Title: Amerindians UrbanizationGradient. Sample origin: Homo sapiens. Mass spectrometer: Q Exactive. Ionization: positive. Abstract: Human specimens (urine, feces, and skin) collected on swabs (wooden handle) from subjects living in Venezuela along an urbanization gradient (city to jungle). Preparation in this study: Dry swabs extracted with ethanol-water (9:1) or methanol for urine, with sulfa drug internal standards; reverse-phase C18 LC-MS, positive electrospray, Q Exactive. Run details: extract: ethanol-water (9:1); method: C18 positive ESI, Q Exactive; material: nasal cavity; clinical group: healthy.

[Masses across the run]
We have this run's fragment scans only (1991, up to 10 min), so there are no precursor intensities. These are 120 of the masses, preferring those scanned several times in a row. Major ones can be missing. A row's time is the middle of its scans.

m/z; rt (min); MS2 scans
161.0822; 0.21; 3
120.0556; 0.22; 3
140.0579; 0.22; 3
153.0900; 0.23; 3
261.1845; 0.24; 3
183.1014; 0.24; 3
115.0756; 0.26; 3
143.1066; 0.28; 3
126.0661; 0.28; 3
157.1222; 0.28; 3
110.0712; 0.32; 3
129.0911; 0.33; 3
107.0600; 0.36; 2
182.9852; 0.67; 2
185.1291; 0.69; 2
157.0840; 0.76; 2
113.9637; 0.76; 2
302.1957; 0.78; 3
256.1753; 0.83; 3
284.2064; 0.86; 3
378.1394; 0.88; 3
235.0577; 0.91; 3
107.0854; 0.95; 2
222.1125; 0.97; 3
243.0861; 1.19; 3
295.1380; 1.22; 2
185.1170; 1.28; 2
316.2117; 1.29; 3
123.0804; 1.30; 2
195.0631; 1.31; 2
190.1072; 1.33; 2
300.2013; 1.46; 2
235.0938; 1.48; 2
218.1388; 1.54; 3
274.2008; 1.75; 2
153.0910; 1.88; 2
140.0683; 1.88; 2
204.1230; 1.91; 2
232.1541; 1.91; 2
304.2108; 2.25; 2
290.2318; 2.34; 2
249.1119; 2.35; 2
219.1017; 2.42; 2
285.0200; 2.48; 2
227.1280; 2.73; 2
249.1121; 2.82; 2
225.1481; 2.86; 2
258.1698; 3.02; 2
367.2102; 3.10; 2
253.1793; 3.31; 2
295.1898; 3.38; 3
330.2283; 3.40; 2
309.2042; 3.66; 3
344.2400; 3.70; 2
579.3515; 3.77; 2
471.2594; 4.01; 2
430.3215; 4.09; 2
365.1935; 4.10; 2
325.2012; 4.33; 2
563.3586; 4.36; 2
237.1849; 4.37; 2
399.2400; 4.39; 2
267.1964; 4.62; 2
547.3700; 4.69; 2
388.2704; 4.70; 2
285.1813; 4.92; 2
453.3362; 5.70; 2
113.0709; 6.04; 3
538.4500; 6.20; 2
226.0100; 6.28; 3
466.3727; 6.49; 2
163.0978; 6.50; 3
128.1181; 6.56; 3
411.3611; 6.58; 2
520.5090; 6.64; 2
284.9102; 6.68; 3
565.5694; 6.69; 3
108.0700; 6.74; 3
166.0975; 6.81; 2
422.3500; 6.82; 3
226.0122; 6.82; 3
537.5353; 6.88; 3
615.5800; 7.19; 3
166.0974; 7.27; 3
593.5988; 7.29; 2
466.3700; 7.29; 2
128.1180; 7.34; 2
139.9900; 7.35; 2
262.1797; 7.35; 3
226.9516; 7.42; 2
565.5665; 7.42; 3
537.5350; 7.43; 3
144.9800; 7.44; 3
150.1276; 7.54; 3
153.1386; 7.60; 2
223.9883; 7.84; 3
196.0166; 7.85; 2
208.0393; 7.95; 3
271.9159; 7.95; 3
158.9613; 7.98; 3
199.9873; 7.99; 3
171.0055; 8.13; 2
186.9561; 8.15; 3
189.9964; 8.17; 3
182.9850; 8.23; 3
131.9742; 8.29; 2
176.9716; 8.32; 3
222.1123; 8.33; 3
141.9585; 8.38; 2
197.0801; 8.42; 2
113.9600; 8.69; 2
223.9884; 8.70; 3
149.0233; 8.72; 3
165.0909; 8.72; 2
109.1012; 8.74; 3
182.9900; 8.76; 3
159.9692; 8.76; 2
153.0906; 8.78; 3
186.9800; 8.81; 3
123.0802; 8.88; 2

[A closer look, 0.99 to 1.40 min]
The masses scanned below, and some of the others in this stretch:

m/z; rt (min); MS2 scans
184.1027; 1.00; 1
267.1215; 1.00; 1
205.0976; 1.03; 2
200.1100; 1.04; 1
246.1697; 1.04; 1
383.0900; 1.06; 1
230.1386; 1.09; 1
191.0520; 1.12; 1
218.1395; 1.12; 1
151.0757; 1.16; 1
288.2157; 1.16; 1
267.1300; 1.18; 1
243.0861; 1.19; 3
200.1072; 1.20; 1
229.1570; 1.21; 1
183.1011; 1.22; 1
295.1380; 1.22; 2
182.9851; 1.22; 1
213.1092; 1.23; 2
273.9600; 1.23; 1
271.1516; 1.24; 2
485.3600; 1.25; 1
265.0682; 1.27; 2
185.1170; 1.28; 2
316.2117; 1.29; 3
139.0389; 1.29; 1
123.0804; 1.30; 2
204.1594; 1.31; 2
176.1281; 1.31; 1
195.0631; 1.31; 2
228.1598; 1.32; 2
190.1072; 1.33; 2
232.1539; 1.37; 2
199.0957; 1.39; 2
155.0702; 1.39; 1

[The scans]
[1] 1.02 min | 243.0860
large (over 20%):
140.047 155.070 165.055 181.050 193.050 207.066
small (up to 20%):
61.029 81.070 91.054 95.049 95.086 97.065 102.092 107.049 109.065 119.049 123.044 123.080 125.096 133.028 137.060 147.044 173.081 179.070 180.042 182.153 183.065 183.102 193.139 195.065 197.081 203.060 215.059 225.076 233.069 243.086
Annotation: Ion C11H15O6+, likely [M+H]+ of C11H14O6; structure open. (p = 0.99). Class: Organooxygen compounds.
Structure candidates for C11H14O6 [M+H]+, most likely first:
2,3-dihydroxy-1-(4-hydroxy-3,5-dimethoxyphenyl)propan-1-one, COc1cc(C(=O)C(O)CO)cc(OC)c1O 0.48
methyl 2-hydroxy-2-(4-hydroxy-3,5-dimethoxyphenyl)acetate, COC(=O)C(O)c1cc(OC)c(O)c(OC)c1 0.04
other 0.48
Peak assignments:
61.029 C2H5O2+ (C9H10O4 lost)
81.070 C6H9+ (C5H6O6 lost)
91.054 C7H7+ (C4H8O6 lost)
95.049 C6H7O+ (C5H8O5 lost)
95.086 C7H11+ (C4H4O6 lost)
109.065 C7H9O+ (C4H6O5 lost)
123.044 C7H7O2+ (C4H8O4 lost)
133.028 C8H5O2+
137.060 C8H9O2+ (C3H6O4 lost)
140.047 C7H8O3+•
147.044 C9H7O2+
155.070 C8H11O3+ (C3H4O3 lost)
165.055 C9H9O3+ (C2H6O3 lost)
173.081 C8H13O4+ (C3H2O2 lost)
179.070 C10H11O3+ (CH2O2 + H2O lost)
181.050 C9H9O4+ (C2H6O2 lost)
193.050 C10H9O4+
195.065 C10H11O4+ (CH4O2 lost)
197.081 C10H13O4+ (CH2O2 lost)
207.066 C11H11O4+ (2 H2O lost)
225.076 C11H13O5+ (H2O lost)
243.086 precursor

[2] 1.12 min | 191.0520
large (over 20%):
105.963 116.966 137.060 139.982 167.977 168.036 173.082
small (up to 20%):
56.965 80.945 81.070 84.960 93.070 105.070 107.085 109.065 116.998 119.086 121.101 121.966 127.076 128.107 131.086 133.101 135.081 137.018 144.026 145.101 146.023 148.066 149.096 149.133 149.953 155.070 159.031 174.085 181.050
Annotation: Low-mass fragments fit 131.086 C10H11+, 93.070 C7H9+.

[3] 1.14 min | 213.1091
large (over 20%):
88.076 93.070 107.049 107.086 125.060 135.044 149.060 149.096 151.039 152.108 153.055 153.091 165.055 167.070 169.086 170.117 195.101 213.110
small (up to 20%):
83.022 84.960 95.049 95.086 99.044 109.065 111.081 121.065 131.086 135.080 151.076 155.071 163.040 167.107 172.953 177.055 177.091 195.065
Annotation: Tentative composition C9H18NaO4+. This spectrum alone may not be enough to confirm it.

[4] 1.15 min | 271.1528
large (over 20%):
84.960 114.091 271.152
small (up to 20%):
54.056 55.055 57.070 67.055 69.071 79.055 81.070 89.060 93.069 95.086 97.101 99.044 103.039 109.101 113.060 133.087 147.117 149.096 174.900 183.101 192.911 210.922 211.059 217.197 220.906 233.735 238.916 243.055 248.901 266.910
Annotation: Tentative composition C12H24NaO5+. This scan alone may not settle the call.

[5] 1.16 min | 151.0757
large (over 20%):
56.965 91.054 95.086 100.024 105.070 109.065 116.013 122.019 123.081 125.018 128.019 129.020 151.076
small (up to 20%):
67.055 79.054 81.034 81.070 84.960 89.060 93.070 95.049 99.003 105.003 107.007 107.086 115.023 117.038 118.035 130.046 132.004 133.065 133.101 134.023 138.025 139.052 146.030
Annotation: Ion C9H11O2+, likely [M+H]+ of C9H10O2; structure open. Some main peaks are unassigned, so the spectrum may be mixed.

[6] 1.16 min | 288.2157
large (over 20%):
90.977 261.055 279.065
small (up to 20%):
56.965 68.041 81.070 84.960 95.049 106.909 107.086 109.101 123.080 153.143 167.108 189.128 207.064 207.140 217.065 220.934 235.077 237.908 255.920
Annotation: Reads as inorganic or metal-containing ion. This scan alone may not settle the call. (p = 0.71)

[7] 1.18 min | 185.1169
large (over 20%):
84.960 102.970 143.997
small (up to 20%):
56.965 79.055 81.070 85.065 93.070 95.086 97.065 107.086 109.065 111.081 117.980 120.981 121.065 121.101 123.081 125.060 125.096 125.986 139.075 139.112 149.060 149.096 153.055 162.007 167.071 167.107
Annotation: Ion C10H17O3+, likely [M+H]+ of C10H16O3; structure open. Some main peaks are unassigned, so the spectrum may be mixed.

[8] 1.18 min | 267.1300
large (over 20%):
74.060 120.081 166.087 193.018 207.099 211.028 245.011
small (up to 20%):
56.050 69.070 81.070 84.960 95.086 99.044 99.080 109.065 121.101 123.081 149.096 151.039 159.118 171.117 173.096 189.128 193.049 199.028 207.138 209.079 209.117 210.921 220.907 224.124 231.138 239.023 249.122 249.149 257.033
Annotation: Low-mass fragments fit 123.081 C8H11O+, 81.070 C6H9+, 74.060 C3H8NO+, 56.050 C3H6N+.

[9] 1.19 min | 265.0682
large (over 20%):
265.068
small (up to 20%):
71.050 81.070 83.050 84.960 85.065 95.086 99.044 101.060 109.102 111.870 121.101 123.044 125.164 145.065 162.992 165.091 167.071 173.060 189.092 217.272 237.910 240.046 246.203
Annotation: Appears at about the same time as scan 1, and the two masses fit one molecule, C11H14O6, as [M+H]+ there and [M+Na]+ here. Tentatively 2,3-dihydroxy-1-(4-hydroxy-3,5-dimethoxyphenyl)propan-1-one, COc1cc(C(=O)C(O)CO)cc(OC)c1O or a related isomer (C11H14O6, [M+Na]+). Another ion of the same compound would help confirm this. (p = 0.50).
Peak assignments:
71.050 C4H7O+ (C7H7NaO5 lost)
81.070 C6H9+ (C5H5NaO6 lost)
83.050 C5H7O+ (C6H7NaO5 lost)
85.065 C5H9O+ (C6H5NaO5 lost)
95.086 C7H11+ (C4H3NaO6 lost)
99.044 C5H7O2+ (C6H7NaO4 lost)
101.060 C5H9O2+ (C6H5NaO4 lost)
109.102 C8H13+ (C3HNaO6 lost)
123.044 C7H7O2+ (C4H7NaO4 lost)
145.065 C10H9O+
167.071 C9H11O3+ (C2H3NaO3 lost)
173.060 C11H9O2+
265.068 precursor

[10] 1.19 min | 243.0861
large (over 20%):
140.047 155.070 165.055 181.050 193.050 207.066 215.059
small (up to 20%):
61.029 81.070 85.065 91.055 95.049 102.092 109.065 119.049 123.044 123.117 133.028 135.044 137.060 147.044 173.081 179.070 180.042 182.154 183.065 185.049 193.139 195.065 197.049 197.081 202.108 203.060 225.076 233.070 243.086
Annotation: Elutes with scan 9, and the two masses fit one molecule, C11H14O6, as [M+Na]+ there and [M+H]+ here. That would make the ion C11H15O6+.
Structure candidates for C11H14O6 [M+H]+, most likely first:
2,3-dihydroxy-1-(4-hydroxy-3,5-dimethoxyphenyl)propan-1-one, COc1cc(C(=O)C(O)CO)cc(OC)c1O 0.48
methyl 2-hydroxy-2-(4-hydroxy-3,5-dimethoxyphenyl)acetate, COC(=O)C(O)c1cc(OC)c(O)c(OC)c1 0.04
other 0.48
Peak assignments:
61.029 C2H5O2+ (C9H10O4 lost)
81.070 C6H9+ (C5H6O6 lost)
91.055 C7H7+ (C4H8O6 lost)
95.049 C6H7O+ (C5H8O5 lost)
109.065 C7H9O+ (C4H6O5 lost)
123.044 C7H7O2+ (C4H8O4 lost)
133.028 C8H5O2+
135.044 C8H7O2+ (C3H8O4 lost)
137.060 C8H9O2+ (C3H6O4 lost)
140.047 C7H8O3+•
147.044 C9H7O2+
155.070 C8H11O3+ (C3H4O3 lost)
165.055 C9H9O3+ (C2H6O3 lost)
173.081 C8H13O4+ (C3H2O2 lost)
179.070 C10H11O3+ (CH2O2 + H2O lost)
180.042 C9H8O4+•
181.050 C9H9O4+ (C2H6O2 lost)
193.050 C10H9O4+
195.065 C10H11O4+ (CH4O2 lost)
197.081 C10H13O4+ (CH2O2 lost)
207.066 C11H11O4+ (2 H2O lost)
225.076 C11H13O5+ (H2O lost)
243.086 precursor

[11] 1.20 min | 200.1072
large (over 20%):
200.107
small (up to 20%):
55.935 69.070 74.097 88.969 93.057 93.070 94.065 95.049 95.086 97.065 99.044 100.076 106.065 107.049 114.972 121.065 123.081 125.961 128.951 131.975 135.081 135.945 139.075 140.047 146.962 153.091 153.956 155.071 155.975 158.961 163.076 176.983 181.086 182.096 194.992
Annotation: Ion C13H14NO+, likely [M+H]+ of C13H13NO; structure open.

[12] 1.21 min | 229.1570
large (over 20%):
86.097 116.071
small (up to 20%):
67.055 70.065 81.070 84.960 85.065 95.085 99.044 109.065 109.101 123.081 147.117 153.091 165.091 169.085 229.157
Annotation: Low-mass fragments fit 123.081 C8H11O+, 95.085 C7H11+, 81.070 C6H9+, 70.065 C4H8N+.

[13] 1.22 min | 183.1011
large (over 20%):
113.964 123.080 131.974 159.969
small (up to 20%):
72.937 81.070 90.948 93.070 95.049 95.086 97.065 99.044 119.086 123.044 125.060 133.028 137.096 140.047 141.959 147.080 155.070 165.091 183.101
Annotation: Ion C10H15O3+, likely [M+H]+ of C10H14O3; structure open. Some main peaks are unassigned, so the spectrum may be mixed.

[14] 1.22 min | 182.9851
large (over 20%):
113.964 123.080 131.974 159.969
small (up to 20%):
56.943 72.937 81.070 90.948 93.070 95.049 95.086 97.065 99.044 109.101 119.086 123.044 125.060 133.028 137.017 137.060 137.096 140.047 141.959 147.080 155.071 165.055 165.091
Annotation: Probably not a sample metabolite as such: iron adduct ion, FeC5H7N2O2+. This scan alone may not settle the call. (p = 0.92)

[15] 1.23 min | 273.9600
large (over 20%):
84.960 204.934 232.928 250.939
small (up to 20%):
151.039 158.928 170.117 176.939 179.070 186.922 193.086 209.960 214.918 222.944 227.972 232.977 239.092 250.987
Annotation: Reads as inorganic or metal-containing ion. (p = 0.80)

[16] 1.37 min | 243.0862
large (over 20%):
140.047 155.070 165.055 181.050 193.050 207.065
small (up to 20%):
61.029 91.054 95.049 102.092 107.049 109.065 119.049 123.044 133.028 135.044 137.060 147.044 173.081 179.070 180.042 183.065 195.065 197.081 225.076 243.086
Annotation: Elutes with scan 9, and the two masses fit one molecule, C11H14O6, as [M+Na]+ there and [M+H]+ here. The ion is then C11H15O6+.
Structure candidates for C11H14O6 [M+H]+, most likely first:
2,3-dihydroxy-1-(4-hydroxy-3,5-dimethoxyphenyl)propan-1-one, COc1cc(C(=O)C(O)CO)cc(OC)c1O 0.48
methyl 2-hydroxy-2-(4-hydroxy-3,5-dimethoxyphenyl)acetate, COC(=O)C(O)c1cc(OC)c(O)c(OC)c1 0.04
other 0.48
Peak assignments:
61.029 C2H5O2+ (C9H10O4 lost)
91.054 C7H7+ (C4H8O6 lost)
95.049 C6H7O+ (C5H8O5 lost)
109.065 C7H9O+ (C4H6O5 lost)
123.044 C7H7O2+ (C4H8O4 lost)
133.028 C8H5O2+
137.060 C8H9O2+ (C3H6O4 lost)
140.047 C7H8O3+•
147.044 C9H7O2+
155.070 C8H11O3+ (C3H4O3 lost)
165.055 C9H9O3+ (C2H6O3 lost)
173.081 C8H13O4+ (C3H2O2 lost)
179.070 C10H11O3+ (CH2O2 + H2O lost)
181.050 C9H9O4+ (C2H6O2 lost)
193.050 C10H9O4+
195.065 C10H11O4+ (CH4O2 lost)
197.081 C10H13O4+ (CH2O2 lost)
207.065 C11H11O4+ (2 H2O lost)
225.076 C11H13O5+ (H2O lost)
243.086 precursor

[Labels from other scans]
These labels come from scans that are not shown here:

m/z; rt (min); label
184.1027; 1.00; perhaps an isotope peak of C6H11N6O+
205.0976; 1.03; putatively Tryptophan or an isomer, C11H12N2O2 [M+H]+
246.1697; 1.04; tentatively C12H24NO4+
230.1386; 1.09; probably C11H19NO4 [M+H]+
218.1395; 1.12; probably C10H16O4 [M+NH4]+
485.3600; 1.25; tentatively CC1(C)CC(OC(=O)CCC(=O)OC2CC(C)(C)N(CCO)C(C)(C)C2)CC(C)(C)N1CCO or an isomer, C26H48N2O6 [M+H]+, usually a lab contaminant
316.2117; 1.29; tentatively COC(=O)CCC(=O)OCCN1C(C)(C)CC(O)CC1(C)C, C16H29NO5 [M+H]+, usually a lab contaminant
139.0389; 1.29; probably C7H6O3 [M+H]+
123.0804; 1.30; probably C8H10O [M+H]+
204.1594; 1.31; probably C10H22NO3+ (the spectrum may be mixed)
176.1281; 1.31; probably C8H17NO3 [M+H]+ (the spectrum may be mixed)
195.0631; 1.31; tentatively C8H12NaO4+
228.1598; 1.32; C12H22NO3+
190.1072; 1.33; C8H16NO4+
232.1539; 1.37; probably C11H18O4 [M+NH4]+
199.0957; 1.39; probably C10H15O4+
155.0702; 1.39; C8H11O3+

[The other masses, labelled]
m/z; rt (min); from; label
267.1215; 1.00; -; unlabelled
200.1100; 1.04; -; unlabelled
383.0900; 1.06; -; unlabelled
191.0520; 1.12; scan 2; unlabelled
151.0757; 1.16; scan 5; probably C9H10O2 [M+H]+ (the spectrum may be mixed)
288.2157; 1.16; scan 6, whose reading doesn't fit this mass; unlabelled
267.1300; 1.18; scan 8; unlabelled
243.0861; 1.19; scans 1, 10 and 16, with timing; probably [M+H]+ of the molecule that gives 265.0682 (C11H14O6)
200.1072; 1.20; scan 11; probably C13H13NO [M+H]+
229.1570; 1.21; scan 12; unlabelled
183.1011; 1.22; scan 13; probably C10H14O3 [M+H]+ (the spectrum may be mixed)
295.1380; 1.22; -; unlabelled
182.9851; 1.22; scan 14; probably an iron adduct ion
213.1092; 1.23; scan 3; tentatively C9H18NaO4+
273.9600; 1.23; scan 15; probably an inorganic or metal-containing ion
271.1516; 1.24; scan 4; tentatively C12H24NaO5+
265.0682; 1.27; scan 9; tentatively 2,3-dihydroxy-1-(4-hydroxy-3,5-dimethoxyphenyl)propan-1-one or an isomer, C11H14O6 [M+Na]+
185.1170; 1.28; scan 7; probably C10H16O3 [M+H]+ (the spectrum may be mixed)

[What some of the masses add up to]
- At 1.27 min, 2 masses probably come from one molecule, tentatively 2,3-dihydroxy-1-(4-hydroxy-3,5-dimethoxyphenyl)propan-1-one or an isomer (C11H14O6): 265.0682 [M+Na]+ and 243.0861 [M+H]+.